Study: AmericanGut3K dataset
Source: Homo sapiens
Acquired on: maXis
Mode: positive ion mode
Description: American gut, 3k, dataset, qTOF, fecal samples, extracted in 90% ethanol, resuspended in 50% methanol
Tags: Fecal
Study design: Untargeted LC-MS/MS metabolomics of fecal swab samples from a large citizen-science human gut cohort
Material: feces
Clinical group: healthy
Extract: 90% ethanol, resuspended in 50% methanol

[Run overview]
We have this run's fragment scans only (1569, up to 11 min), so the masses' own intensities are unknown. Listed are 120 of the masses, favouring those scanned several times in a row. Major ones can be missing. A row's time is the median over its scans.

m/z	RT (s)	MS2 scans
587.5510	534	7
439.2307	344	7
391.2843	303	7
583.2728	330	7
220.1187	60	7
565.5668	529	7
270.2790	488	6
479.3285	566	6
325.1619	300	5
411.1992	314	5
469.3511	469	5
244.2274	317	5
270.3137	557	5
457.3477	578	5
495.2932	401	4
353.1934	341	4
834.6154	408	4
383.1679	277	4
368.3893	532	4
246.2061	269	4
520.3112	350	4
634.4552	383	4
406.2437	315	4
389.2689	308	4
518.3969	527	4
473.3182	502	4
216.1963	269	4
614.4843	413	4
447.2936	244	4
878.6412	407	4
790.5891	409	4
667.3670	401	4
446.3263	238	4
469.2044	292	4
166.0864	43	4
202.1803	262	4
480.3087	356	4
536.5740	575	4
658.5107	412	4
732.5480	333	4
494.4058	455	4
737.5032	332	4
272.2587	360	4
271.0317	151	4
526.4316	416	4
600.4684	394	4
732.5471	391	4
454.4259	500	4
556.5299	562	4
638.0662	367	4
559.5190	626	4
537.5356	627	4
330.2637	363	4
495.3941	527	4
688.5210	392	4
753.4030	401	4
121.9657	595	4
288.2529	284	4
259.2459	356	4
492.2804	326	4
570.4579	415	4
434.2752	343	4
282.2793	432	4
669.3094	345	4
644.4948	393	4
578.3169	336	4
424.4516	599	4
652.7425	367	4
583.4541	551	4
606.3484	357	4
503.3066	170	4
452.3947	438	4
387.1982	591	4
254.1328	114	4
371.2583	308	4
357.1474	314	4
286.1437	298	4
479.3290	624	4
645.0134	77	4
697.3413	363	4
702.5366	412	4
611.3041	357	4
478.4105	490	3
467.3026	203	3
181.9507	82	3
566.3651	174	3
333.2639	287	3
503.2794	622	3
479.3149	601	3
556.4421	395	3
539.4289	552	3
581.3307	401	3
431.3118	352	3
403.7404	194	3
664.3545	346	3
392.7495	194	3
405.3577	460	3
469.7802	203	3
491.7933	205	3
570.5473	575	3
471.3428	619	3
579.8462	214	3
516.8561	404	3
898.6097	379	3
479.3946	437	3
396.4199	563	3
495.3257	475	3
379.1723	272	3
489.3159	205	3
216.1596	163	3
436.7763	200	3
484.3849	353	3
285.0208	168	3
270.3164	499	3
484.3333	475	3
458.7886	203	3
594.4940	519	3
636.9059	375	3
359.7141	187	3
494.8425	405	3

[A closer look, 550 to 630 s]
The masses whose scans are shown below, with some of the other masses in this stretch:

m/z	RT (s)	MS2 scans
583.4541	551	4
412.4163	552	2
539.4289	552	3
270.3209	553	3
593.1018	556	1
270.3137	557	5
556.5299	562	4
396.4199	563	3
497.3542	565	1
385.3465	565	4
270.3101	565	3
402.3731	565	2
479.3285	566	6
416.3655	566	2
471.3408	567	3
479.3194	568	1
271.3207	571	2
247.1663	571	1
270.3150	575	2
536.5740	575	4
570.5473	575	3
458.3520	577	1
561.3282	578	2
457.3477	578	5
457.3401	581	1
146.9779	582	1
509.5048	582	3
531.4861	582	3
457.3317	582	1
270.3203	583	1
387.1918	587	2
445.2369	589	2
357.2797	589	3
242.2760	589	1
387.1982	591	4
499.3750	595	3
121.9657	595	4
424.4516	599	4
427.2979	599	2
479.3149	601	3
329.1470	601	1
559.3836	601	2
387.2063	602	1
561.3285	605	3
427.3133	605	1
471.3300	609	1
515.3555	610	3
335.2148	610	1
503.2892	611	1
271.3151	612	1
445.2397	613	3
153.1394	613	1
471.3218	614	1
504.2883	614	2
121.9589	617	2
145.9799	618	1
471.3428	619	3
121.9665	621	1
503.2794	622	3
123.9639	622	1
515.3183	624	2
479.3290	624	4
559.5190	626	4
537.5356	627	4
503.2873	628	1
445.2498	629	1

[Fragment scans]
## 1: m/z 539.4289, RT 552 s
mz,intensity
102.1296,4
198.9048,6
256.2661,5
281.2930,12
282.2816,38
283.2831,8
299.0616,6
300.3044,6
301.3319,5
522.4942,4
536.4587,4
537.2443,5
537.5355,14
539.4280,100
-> Tentative composition C30H60NaO6+. Another ion of the same compound would help confirm this.

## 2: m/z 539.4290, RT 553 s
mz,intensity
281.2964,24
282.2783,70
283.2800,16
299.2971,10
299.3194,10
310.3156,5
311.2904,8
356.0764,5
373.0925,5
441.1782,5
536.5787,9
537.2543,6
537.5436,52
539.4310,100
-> Tentative composition C30H60NaO6+. Another ion of the same compound would help confirm this. Much of the strong signal is not assigned to this ion.

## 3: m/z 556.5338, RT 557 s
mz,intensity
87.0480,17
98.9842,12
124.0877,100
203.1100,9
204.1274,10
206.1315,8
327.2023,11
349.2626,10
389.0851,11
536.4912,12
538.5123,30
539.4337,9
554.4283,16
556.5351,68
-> Unknown.

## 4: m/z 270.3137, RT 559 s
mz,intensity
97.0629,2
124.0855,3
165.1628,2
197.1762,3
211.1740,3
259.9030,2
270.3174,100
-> Tentative composition C18H40N+. A better scan would help confirm this.

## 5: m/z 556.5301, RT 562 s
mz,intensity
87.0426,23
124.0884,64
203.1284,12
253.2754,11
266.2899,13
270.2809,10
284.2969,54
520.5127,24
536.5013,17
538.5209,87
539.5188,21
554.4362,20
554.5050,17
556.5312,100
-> Composition C34H70NO4+; not identified further. A better scan would help confirm this.

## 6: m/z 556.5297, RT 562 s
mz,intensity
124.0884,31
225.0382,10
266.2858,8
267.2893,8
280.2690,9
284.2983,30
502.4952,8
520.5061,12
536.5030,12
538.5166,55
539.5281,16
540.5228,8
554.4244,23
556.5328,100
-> Tentatively the lipid Cer 34:0;O3 (C34H69NO4, [M+H]+).

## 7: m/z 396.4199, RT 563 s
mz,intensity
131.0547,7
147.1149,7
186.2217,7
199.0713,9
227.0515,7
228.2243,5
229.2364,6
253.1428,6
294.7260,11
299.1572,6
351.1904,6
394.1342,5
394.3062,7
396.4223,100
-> Tentative composition C26H54NO+. A better scan would help confirm this.

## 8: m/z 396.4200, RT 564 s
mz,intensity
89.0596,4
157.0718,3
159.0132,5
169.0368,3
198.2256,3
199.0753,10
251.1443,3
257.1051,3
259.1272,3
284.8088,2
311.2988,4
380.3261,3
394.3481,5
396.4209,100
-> Tentative composition C26H54NO+. A better scan would help confirm this.

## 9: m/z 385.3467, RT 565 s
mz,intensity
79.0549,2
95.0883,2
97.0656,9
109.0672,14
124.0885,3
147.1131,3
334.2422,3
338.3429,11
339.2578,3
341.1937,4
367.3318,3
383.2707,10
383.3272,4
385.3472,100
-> Tentative composition C27H45O+.

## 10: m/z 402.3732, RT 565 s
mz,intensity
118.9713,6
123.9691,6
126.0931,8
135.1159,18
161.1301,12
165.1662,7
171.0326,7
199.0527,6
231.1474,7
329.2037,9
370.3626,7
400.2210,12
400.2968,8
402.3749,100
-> Tentative composition C27H48NO+.

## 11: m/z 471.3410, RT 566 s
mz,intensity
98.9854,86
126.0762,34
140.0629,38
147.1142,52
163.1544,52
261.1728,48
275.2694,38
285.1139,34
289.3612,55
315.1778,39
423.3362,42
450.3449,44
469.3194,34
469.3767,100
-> Losses from the precursor: CH4S to 423.3362. Small ions: 163.1544 C6H19N4O+.

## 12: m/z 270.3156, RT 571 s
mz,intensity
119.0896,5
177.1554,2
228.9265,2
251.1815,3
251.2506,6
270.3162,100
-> Composition C18H40N+; not identified further.

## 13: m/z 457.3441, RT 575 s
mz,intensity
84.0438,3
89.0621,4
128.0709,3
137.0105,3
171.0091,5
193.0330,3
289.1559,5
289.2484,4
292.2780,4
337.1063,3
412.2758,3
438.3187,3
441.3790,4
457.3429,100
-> Tentative composition C28H45N2O3+. A better scan would help confirm this.

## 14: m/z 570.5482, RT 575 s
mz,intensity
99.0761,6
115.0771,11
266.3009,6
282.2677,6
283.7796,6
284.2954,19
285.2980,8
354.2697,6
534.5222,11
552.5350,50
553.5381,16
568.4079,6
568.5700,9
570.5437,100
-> Tentative composition C35H72NO4+.

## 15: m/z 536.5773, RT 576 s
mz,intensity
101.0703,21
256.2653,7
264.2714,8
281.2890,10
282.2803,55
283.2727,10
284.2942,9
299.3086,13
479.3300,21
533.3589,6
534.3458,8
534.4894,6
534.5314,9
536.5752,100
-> Tentative composition C36H74NO+.

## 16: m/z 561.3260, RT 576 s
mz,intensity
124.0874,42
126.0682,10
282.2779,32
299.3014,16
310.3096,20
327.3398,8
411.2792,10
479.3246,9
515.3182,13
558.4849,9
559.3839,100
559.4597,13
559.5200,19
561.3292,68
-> No annotation.

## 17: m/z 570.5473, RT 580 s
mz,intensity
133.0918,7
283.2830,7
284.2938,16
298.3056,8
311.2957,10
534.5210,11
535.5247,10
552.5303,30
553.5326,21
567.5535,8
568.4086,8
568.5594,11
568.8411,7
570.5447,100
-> Tentative composition C35H72NO4+.

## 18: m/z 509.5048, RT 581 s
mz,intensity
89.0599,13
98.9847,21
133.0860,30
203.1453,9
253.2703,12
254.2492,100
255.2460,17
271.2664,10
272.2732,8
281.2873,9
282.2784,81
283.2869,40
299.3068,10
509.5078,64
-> Tentative composition C32H65N2O2+. A better scan would help confirm this. (p = 0.80).
Fragment ions:
  509.5078 C32H65N2O2+ precursor
  299.3068 C18H39N2O+
  282.2784 C18H36NO+
  254.2492 C16H32NO+

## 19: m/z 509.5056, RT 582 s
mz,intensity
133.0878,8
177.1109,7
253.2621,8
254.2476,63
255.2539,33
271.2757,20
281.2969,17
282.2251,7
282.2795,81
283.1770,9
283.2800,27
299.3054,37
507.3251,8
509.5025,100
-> Likely N-[2-(tetradecanoylamino)ethyl]hexadecanamide, CCCCCCCCCCCCCCCC(=O)NCCNC(=O)CCCCCCCCCCCCC or a close isomer (C32H64N2O2, [M+H]+). (p = 0.72).
Fragment ions:
  509.5025 C32H65N2O2+ precursor
  299.3054 C18H39N2O+
  282.2795 C18H36NO+
  281.2969 C18H37N2+
  271.2757 C16H35N2O+
  254.2476 C16H32NO+

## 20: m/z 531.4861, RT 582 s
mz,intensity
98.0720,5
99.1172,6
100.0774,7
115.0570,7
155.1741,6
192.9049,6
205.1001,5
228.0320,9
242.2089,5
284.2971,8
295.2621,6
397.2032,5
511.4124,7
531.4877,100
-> Comes out with scan 19, and together they fit one molecule, C32H64N2O2, as [M+H]+ there and [M+Na]+ here. That would make the ion C32H64N2NaO2+.

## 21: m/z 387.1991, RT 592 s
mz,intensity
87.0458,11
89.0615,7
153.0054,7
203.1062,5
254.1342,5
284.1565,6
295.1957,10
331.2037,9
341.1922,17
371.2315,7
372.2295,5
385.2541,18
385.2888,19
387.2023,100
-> Losses from the precursor: CH2O2 to 341.1922.

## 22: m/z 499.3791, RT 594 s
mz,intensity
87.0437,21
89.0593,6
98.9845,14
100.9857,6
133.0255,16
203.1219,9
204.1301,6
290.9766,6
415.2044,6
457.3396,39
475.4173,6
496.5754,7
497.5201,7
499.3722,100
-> Small ions: 89.0593 C4H9O2+, 87.0437 C4H7O2+. Possible markers: 89.0593 (polyethylene glycol unit).

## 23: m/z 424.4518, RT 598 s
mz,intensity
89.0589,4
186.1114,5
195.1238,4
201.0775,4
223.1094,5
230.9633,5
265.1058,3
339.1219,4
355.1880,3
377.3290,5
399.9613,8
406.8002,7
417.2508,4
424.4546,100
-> Tentative composition C28H58NO+. A better scan would help confirm this.

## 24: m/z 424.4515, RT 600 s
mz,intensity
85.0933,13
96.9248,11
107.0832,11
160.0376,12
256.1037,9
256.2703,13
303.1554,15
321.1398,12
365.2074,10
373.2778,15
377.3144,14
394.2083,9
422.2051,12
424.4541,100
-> Tentative composition C28H58NO+. A better scan would help confirm this.

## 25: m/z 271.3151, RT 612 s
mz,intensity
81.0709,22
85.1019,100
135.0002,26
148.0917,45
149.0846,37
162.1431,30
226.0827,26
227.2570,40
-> Not annotated.

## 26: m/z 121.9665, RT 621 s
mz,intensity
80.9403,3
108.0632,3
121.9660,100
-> Reads as inorganic or metal-containing ion. A better scan would help confirm this. (p = 0.74)

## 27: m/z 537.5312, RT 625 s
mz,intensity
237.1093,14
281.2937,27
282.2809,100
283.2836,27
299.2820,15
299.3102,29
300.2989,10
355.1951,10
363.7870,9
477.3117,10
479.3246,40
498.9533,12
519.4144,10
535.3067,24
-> Tentative composition C34H69N2O2+. A better scan would help confirm this.

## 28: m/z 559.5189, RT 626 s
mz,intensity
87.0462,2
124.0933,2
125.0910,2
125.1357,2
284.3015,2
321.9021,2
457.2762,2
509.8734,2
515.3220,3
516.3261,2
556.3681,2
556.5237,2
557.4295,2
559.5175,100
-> Tentative composition C34H68N2NaO2+. Another ion of the same compound would help confirm this.

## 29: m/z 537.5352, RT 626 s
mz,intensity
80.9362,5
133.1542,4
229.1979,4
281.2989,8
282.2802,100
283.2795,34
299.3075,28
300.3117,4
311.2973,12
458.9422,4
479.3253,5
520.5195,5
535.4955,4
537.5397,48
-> Tentatively N-[2-(hexadecanoylamino)ethyl]hexadecanamide, CCCCCCCCCCCCCCCC(=O)NCCNC(=O)CCCCCCCCCCCCCCC or a related isomer (C34H68N2O2, [M+H]+). A better scan would help confirm this. (p = 0.59).
Fragment ions:
  537.5397 C34H69N2O2+ precursor
  299.3075 C18H39N2O+
  282.2802 C18H36NO+

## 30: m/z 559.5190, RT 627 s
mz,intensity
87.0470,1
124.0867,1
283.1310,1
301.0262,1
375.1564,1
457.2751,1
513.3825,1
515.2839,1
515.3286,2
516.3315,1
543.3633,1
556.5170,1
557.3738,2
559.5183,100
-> Comes out with scan 29, and the two masses fit one molecule, C34H68N2O2, as [M+H]+ there and [M+Na]+ here. That would make the ion C34H68N2NaO2+.

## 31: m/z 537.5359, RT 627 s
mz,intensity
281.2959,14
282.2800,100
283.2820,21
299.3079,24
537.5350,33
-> Tentatively N-[2-(hexadecanoylamino)ethyl]hexadecanamide, CCCCCCCCCCCCCCCC(=O)NCCNC(=O)CCCCCCCCCCCCCCC or a related isomer (C34H68N2O2, [M+H]+). A better scan would help confirm this. (p = 0.59).
Fragment ions:
  537.5350 C34H69N2O2+ precursor
  282.2800 C18H36NO+
  281.2959 C18H37N2+

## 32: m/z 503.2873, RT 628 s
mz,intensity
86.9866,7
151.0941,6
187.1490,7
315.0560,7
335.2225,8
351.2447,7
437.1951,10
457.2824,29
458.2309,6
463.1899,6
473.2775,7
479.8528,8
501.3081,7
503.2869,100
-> Losses from the precursor: CH2O to 473.2775, C2H7N to 458.2309, CH2O2 to 457.2824.

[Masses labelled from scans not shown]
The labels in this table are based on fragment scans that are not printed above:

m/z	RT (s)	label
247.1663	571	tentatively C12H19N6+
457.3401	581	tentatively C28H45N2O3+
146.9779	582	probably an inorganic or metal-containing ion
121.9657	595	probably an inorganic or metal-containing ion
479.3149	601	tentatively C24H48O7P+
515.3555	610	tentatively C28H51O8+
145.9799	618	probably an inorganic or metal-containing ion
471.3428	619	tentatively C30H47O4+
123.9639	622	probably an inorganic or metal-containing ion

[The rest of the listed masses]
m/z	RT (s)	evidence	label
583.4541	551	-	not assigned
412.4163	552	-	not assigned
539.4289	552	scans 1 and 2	tentatively C30H60NaO6+
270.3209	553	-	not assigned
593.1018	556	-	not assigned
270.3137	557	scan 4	tentatively C18H40N+
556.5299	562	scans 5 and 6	tentatively Cer 34:0;O3, C34H69NO4 [M+H]+
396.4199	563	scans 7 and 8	tentatively C26H54NO+
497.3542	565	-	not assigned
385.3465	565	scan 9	tentatively C27H45O+
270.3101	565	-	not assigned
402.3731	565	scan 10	tentatively C27H48NO+
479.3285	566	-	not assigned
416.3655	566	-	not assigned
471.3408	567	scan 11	not assigned
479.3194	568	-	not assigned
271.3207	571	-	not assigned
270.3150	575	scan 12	probably C18H40N+
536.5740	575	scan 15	tentatively C36H74NO+
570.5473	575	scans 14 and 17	tentatively C35H72NO4+
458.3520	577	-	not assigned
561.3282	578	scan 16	not assigned
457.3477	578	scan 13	tentatively C28H45N2O3+
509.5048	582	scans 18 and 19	likely N-[2-(tetradecanoylamino)ethyl]hexadecanamide or an isomer, C32H64N2O2 [M+H]+, usually a lab contaminant
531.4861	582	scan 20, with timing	probably [M+Na]+ of the molecule that gives 509.5048 (C32H64N2O2), usually a lab contaminant
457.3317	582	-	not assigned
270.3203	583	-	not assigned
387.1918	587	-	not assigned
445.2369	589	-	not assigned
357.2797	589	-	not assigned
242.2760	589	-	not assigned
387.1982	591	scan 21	not assigned
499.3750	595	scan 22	not assigned
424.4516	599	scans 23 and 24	tentatively C28H58NO+
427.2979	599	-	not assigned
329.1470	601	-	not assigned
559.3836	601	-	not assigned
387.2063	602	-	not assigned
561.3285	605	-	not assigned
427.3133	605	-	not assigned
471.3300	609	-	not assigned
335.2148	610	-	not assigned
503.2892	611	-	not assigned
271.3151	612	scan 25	not assigned
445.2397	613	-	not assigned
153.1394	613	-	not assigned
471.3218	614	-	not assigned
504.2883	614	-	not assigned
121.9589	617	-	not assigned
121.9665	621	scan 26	probably an inorganic or metal-containing ion
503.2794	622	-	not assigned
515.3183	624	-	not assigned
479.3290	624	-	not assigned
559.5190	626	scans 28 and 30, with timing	probably [M+Na]+ of the molecule that gives 537.5356 (tentatively N-[2-(hexadecanoylamino)ethyl]hexadecanamide or an isomer), usually a lab contaminant
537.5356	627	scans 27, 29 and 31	tentatively N-[2-(hexadecanoylamino)ethyl]hexadecanamide or an isomer, C34H68N2O2 [M+H]+, usually a lab contaminant
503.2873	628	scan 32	not assigned
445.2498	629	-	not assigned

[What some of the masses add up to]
- At 582 s, 2 masses probably come from one molecule, likely N-[2-(tetradecanoylamino)ethyl]hexadecanamide or an isomer (C32H64N2O2), usually a lab contaminant: 509.5048 [M+H]+ and 531.4861 [M+Na]+.
- At 627 s, 2 masses probably come from one molecule, tentatively N-[2-(hexadecanoylamino)ethyl]hexadecanamide or an isomer (C34H68N2O2), usually a lab contaminant: 537.5356 [M+H]+ and 559.5190 [M+Na]+.